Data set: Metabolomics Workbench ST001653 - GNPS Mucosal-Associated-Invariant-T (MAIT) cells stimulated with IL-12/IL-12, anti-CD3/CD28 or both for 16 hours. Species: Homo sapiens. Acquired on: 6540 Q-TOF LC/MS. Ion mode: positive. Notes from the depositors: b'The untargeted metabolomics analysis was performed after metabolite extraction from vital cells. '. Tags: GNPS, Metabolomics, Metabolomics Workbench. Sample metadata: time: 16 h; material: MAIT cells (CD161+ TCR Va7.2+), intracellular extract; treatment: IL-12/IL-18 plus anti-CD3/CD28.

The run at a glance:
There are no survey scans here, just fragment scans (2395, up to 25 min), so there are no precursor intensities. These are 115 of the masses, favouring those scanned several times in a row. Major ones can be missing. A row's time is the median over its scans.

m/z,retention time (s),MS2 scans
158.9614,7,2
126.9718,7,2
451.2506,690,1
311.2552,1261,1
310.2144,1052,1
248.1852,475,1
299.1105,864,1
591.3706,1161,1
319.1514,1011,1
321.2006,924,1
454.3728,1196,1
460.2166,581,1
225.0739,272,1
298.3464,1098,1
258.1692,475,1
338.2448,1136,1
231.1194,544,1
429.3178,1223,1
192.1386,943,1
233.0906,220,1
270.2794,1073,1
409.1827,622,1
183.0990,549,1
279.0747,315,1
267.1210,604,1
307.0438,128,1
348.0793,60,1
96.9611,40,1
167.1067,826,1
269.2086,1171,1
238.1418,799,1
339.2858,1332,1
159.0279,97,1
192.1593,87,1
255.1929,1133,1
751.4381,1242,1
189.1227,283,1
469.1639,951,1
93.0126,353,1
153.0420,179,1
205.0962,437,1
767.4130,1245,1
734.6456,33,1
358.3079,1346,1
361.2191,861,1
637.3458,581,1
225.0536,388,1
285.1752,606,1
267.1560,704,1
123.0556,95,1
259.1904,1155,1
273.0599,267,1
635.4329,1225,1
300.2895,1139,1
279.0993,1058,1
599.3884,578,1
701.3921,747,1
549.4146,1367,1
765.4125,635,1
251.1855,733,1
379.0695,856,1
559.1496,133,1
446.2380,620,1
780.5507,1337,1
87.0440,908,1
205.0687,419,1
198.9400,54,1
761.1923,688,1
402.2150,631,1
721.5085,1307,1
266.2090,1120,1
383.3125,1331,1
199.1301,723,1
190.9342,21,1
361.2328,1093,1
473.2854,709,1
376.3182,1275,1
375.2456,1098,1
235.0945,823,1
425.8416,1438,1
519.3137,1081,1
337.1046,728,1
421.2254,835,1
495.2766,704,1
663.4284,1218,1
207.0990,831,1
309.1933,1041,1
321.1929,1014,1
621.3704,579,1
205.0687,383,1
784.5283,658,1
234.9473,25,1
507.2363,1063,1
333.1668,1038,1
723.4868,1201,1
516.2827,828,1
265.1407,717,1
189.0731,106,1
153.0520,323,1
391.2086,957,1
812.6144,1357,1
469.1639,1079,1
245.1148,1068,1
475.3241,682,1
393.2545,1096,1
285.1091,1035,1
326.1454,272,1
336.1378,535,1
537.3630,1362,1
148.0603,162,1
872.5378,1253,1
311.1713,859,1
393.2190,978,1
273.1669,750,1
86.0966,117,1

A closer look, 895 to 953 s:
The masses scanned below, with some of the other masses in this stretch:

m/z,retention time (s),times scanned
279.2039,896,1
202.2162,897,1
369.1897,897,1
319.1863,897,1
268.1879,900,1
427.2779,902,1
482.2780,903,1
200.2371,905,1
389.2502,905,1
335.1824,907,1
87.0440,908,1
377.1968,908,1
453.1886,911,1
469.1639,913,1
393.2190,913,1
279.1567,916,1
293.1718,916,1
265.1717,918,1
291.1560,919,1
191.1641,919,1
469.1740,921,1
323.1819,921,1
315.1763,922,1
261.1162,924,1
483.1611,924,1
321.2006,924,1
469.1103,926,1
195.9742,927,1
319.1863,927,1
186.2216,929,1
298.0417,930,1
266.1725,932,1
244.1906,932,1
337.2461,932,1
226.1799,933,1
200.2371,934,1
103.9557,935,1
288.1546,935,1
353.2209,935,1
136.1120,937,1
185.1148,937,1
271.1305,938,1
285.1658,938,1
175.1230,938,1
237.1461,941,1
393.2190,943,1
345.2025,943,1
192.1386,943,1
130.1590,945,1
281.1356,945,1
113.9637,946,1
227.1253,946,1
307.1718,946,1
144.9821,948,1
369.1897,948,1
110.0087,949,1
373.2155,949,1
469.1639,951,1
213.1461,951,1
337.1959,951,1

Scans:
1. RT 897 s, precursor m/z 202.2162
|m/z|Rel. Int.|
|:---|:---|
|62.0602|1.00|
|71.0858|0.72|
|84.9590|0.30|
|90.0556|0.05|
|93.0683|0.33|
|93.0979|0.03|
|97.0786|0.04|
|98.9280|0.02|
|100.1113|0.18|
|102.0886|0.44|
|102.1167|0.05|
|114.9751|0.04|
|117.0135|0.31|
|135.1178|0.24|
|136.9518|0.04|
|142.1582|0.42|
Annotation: C12H28NO+; most likely C12H27NO as [M+H]+. No structure assigned.
Annotated peaks: 142.1582 C9H20N+ (C3H8O lost); 100.1113 C6H14N+; 71.0858 C5H11+; 62.0602 C2H8NO+

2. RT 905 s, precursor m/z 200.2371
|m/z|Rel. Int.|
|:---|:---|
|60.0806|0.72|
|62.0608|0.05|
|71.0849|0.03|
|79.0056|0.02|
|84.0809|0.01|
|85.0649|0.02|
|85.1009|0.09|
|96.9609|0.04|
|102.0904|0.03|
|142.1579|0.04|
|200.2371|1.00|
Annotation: C13H30N+; most likely C13H30N as [M]+. No structure assigned. Class: Organonitrogen compounds.
Annotated peaks: 200.2371 C13H30N+ (precursor); 85.1009 C6H13+; 60.0806 C3H10N+
Chance of each structure for C13H30N [M]+: decyltrimethylammonium ion, CCCCCCCCCC[N+](C)(C)C 0.46; something else 0.54

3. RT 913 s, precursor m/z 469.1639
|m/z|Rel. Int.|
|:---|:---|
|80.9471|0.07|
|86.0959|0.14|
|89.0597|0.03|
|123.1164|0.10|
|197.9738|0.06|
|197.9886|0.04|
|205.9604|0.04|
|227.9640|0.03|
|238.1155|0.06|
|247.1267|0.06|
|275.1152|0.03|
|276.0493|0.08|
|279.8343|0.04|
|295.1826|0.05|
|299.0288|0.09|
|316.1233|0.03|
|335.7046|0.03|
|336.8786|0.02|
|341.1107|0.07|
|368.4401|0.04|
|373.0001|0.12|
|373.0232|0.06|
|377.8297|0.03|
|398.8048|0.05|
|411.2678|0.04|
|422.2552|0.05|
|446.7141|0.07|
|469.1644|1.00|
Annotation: Fragments with one fitting formula: 123.1164 C9H15+, 89.0597 C4H9O2+, 86.0959 C5H12N+. Commonly read as 89.0597 (polyethylene glycol unit), 86.0959 (leucine or isoleucine immonium), though other structures fit. Formula: undetermined. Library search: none.

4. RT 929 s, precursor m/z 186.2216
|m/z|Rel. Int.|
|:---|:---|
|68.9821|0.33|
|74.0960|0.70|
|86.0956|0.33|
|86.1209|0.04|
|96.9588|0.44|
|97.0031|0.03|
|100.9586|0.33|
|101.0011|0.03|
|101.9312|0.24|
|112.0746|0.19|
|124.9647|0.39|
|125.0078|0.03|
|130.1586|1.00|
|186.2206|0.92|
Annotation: Composition C12H28N+; not identified further. Class: Organonitrogen compounds.
Annotated peaks: 186.2206 C12H28N+ (precursor); 130.1586 C8H20N+ (C4H8 lost); 86.0956 C5H12N+; 74.0960 C4H12N+

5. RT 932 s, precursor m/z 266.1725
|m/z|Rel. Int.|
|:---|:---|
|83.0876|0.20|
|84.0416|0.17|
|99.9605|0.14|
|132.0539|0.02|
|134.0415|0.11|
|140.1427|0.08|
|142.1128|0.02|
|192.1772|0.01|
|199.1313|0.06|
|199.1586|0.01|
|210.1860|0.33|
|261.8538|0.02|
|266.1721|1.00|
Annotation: Composition C13H25NNaO3+; not identified further. Another ion of the same compound would help confirm this.
Annotated peaks: 266.1721 C13H25NNaO3+ (precursor); 199.1313 C9H20NaO3+ (C4H5N lost); 140.1427 C9H18N+; 84.0416 C2H7NNaO+

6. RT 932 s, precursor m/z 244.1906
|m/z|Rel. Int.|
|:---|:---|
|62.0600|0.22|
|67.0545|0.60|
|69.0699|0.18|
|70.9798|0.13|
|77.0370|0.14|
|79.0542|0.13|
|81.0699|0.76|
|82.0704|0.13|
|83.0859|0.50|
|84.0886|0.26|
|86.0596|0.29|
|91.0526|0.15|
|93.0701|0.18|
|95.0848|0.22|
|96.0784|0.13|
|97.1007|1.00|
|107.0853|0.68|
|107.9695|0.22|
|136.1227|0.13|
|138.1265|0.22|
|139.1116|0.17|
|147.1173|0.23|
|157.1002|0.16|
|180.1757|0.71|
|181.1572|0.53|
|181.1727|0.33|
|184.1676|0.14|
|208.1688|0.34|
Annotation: Composition C13H26NO3+; not identified further.
Annotated peaks: 208.1688 C13H22NO+ (2 H2O lost); 147.1173 C11H15+; 139.1116 C9H15O+; 107.0853 C8H11+; 97.1007 C7H13+; 95.0848 C7H11+; 93.0701 C7H9+; 83.0859 C6H11+; 81.0699 C6H9+; 79.0542 C6H7+; 69.0699 C5H9+; 67.0545 C5H7+

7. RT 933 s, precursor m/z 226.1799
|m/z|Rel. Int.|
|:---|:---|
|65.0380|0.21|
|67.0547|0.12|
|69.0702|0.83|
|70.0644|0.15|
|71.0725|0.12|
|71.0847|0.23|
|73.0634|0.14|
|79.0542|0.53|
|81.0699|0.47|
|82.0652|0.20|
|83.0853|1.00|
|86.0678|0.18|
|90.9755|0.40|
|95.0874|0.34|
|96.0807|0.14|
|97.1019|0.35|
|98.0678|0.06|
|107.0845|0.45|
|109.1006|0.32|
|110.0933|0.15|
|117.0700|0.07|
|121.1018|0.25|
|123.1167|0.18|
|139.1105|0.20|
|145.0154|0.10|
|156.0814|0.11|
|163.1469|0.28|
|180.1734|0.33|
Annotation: Composition C13H24NO2+; not identified further.
Annotated peaks: 123.1167 C9H15+; 121.1018 C9H13+; 117.0700 C9H9+; 109.1006 C8H13+; 107.0845 C8H11+; 97.1019 C7H13+; 96.0807 C6H10N+; 83.0853 C6H11+; 82.0652 C5H8N+; 81.0699 C6H9+; 79.0542 C6H7+; 71.0847 C5H11+; 70.0644 C4H8N+; 69.0702 C5H9+; 67.0547 C5H7+; 65.0380 C5H5+

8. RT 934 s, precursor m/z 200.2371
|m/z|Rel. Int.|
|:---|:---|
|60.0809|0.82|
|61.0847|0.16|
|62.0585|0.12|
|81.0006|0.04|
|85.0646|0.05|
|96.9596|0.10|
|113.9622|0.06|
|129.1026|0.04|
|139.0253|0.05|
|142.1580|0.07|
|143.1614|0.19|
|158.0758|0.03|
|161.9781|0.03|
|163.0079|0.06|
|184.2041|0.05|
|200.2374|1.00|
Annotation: C13H30N+; most likely C13H30N as [M]+. No structure assigned. Class: Organonitrogen compounds. A better scan would help confirm this.
Annotated peaks: 200.2374 C13H30N+ (precursor); 142.1580 C9H20N+ (C4H10 lost); 60.0809 C3H10N+
Chance of each structure for C13H30N [M]+: decyltrimethylammonium ion, CCCCCCCCCC[N+](C)(C)C 0.41; something else 0.59

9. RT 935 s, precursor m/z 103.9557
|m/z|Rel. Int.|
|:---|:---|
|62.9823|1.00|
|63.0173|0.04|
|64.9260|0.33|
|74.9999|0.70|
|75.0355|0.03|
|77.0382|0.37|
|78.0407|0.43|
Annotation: Reads as inorganic or metal-containing ion.

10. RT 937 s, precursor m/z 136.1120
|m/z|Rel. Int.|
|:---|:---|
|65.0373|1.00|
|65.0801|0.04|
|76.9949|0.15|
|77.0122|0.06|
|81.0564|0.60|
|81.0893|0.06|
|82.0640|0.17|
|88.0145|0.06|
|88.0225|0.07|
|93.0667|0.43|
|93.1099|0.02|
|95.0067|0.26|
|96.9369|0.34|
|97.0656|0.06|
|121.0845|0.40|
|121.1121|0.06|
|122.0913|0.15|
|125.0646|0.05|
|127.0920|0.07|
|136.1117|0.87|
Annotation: Composition C9H14N+; not identified further.

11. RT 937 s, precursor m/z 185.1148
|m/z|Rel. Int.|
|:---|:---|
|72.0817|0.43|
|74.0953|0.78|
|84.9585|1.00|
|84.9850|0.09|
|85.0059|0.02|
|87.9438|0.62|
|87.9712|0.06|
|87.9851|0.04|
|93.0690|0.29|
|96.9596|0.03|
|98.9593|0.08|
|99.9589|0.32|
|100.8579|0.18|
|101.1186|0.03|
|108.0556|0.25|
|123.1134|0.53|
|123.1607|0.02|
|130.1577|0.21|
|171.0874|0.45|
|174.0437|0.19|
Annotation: Fragments with one fitting formula: 93.0690 C7H9+. Formula: undetermined. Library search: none.

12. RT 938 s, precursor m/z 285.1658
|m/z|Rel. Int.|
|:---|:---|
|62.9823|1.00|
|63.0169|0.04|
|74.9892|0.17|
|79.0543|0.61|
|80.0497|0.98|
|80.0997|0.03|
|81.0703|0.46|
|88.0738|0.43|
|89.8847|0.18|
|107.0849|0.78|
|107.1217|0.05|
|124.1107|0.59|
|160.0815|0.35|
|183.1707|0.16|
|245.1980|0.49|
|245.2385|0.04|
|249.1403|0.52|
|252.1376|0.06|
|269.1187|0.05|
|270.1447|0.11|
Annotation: Fragments with one fitting formula: 107.0849 C8H11+, 81.0703 C6H9+, 80.0497 C5H6N+, 79.0543 C6H7+. Formula: undetermined. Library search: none.

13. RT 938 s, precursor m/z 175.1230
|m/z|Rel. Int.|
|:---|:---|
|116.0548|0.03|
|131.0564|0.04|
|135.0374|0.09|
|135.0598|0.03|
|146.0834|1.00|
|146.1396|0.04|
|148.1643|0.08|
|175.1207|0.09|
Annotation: C11H15N2+; most likely C11H14N2 as [M+H]+. No structure assigned.
Annotated peaks: 146.0834 C9H10N2+•
Chance of each structure for C11H14N2 [M+H]+: N,N-diethyl-4-isocyanoaniline, [C-]#[N+]c1ccc(N(CC)CC)cc1 0.14; 4-(Diethylamino)benzonitrile, CCN(CC)c1ccc(C#N)cc1 0.06; something else 0.80

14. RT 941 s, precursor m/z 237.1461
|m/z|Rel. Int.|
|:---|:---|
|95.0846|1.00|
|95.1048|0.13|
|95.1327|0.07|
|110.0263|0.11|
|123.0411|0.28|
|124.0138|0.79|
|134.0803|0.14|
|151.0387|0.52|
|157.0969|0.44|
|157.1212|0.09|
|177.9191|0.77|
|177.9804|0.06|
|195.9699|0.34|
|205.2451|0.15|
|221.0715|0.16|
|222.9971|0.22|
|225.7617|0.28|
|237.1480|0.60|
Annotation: Fragments with one fitting formula: 95.0846 C7H11+. Formula: undetermined. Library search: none.

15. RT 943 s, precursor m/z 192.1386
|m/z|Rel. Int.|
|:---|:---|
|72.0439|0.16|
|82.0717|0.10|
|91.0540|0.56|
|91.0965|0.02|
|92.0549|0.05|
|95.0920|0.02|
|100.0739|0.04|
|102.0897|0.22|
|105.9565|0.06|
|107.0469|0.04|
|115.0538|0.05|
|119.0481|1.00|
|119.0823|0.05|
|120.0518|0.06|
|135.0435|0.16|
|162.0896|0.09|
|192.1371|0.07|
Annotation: C12H18NO+; most likely C12H17NO as [M+H]+. No structure assigned. A better scan would help confirm this.
Annotated peaks: 192.1371 C12H18NO+ (precursor); 119.0481 C8H7O+ (C4H11N lost); 115.0538 C9H7+; 91.0540 C7H7+; 72.0439 C3H6NO+
Chance of each structure for C12H17NO [M+H]+: DEET, CCN(CC)C(=O)c1cccc(C)c1 0.39; something else 0.61

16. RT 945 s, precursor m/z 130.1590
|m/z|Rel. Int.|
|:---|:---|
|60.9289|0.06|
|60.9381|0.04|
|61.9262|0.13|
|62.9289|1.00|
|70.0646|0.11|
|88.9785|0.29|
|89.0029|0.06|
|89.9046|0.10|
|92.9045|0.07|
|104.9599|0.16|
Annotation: Tentative composition C8H20N+. Some main peaks are unassigned, so the spectrum may be mixed.

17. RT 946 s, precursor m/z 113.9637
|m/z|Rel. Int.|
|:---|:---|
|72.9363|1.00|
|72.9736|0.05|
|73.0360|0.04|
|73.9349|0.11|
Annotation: Reads as inorganic or metal-containing ion.

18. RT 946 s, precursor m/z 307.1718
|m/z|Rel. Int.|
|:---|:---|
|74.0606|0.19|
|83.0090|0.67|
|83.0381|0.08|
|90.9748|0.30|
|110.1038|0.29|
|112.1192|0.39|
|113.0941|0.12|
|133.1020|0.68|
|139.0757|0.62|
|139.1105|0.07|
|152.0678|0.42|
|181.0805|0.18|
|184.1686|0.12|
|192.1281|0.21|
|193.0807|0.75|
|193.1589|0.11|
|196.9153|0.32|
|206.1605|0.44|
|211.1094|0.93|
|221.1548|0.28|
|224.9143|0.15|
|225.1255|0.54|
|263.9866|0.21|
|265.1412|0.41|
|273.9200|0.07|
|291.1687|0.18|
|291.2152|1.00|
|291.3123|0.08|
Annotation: Fragments with one fitting formula: 133.1020 C10H13+, 74.0606 C3H8NO+. Formula: undetermined. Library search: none.

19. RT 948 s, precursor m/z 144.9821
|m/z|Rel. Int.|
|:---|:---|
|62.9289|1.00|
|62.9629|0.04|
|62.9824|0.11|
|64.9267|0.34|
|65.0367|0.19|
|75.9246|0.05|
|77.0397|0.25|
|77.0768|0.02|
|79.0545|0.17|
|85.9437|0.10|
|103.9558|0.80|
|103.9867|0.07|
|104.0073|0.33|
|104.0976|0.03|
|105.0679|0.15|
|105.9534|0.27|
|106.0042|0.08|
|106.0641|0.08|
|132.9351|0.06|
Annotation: Reads as inorganic or metal-containing ion.

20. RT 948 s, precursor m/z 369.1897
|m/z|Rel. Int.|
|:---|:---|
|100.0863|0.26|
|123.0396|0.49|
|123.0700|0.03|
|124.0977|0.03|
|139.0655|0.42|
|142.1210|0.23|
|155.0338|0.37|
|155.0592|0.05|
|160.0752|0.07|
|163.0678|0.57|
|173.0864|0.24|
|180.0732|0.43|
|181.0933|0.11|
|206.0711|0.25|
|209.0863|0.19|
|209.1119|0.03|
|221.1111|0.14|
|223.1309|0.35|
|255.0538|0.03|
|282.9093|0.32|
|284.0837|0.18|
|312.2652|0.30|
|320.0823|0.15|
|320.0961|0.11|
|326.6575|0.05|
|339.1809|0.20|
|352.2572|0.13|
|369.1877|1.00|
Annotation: Precursor loses CH2O to 339.1809, C6H10O4 to 223.1309. Fragments with one fitting formula: 100.0863 C4H10N3+. Formula: undetermined. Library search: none.

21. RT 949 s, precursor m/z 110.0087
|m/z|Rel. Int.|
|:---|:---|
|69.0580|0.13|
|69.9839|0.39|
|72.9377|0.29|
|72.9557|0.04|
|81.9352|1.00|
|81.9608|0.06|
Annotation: Reads as inorganic or metal-containing ion.

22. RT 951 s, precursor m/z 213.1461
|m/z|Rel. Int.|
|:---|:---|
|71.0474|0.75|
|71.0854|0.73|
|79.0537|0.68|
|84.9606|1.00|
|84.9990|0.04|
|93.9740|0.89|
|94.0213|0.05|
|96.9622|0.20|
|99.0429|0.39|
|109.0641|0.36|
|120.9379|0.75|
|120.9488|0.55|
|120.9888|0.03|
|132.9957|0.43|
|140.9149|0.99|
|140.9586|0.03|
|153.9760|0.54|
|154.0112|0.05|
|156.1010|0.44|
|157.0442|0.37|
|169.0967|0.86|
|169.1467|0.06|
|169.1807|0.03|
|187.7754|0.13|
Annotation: Fragments with one fitting formula: 79.0537 C6H7+, 71.0854 C5H11+. Formula: undetermined. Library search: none.

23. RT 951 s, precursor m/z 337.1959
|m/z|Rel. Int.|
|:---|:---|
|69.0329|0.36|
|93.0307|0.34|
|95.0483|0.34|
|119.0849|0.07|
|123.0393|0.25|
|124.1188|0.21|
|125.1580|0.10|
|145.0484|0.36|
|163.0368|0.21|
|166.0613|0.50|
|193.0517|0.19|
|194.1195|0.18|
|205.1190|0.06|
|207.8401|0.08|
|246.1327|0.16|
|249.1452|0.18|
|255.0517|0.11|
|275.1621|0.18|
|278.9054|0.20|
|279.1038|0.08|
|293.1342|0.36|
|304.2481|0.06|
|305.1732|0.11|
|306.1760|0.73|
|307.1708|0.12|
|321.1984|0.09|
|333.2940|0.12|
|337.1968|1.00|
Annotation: Precursor loses C3H9NO2 to 246.1327. Fragments with one fitting formula: 119.0849 C9H11+. Formula: undetermined. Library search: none.

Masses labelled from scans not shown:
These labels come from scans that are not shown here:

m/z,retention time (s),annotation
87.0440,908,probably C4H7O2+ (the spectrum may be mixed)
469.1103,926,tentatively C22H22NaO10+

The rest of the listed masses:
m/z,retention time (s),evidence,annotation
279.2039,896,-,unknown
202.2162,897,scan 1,probably C12H27NO [M+H]+
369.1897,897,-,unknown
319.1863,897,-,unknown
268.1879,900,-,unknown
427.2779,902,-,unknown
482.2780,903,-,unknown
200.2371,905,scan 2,probably C13H30N [M]+
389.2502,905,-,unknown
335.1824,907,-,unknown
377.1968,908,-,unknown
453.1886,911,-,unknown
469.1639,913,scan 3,unknown
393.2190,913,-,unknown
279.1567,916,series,"likely an ethoxylated polymer, one of a series 44.026 Da apart in neutral mass"
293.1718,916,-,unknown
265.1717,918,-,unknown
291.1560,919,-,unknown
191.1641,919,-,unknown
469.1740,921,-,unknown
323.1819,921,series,"likely an ethoxylated polymer, one of a series 44.026 Da apart in neutral mass"
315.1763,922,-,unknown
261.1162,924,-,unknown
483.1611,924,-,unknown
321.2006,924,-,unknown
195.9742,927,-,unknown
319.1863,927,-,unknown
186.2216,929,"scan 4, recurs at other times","C12H28N+ (perhaps background, or a peak's tail)"
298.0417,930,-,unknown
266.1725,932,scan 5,probably C13H25NNaO3+
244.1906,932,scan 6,C13H26NO3+
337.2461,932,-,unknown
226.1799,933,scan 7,C13H24NO2+
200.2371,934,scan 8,probably C13H30N [M]+
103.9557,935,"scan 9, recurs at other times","probably an inorganic or metal-containing ion (perhaps background, or a peak's tail)"
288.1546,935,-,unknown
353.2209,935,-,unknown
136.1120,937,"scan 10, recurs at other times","probably C9H14N+ (perhaps background, or a peak's tail)"
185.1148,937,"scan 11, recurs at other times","unknown (perhaps background, or a peak's tail)"
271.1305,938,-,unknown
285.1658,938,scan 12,unknown
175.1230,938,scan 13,probably C11H14N2 [M+H]+
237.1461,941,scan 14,unknown
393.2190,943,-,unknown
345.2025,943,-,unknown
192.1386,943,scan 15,probably C12H17NO [M+H]+
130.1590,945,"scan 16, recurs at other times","tentatively C8H20N+ (the spectrum may be mixed) (perhaps background, or a peak's tail)"
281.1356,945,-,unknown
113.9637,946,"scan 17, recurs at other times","probably an inorganic or metal-containing ion (perhaps background, or a peak's tail)"
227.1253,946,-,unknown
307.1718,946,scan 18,unknown
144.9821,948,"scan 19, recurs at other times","probably an inorganic or metal-containing ion (perhaps background, or a peak's tail)"
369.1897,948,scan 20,unknown
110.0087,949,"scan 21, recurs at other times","probably an inorganic or metal-containing ion (perhaps background, or a peak's tail)"
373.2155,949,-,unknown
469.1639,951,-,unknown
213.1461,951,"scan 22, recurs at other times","unknown (perhaps background, or a peak's tail)"
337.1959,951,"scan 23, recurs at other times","unknown (perhaps background, or a peak's tail)"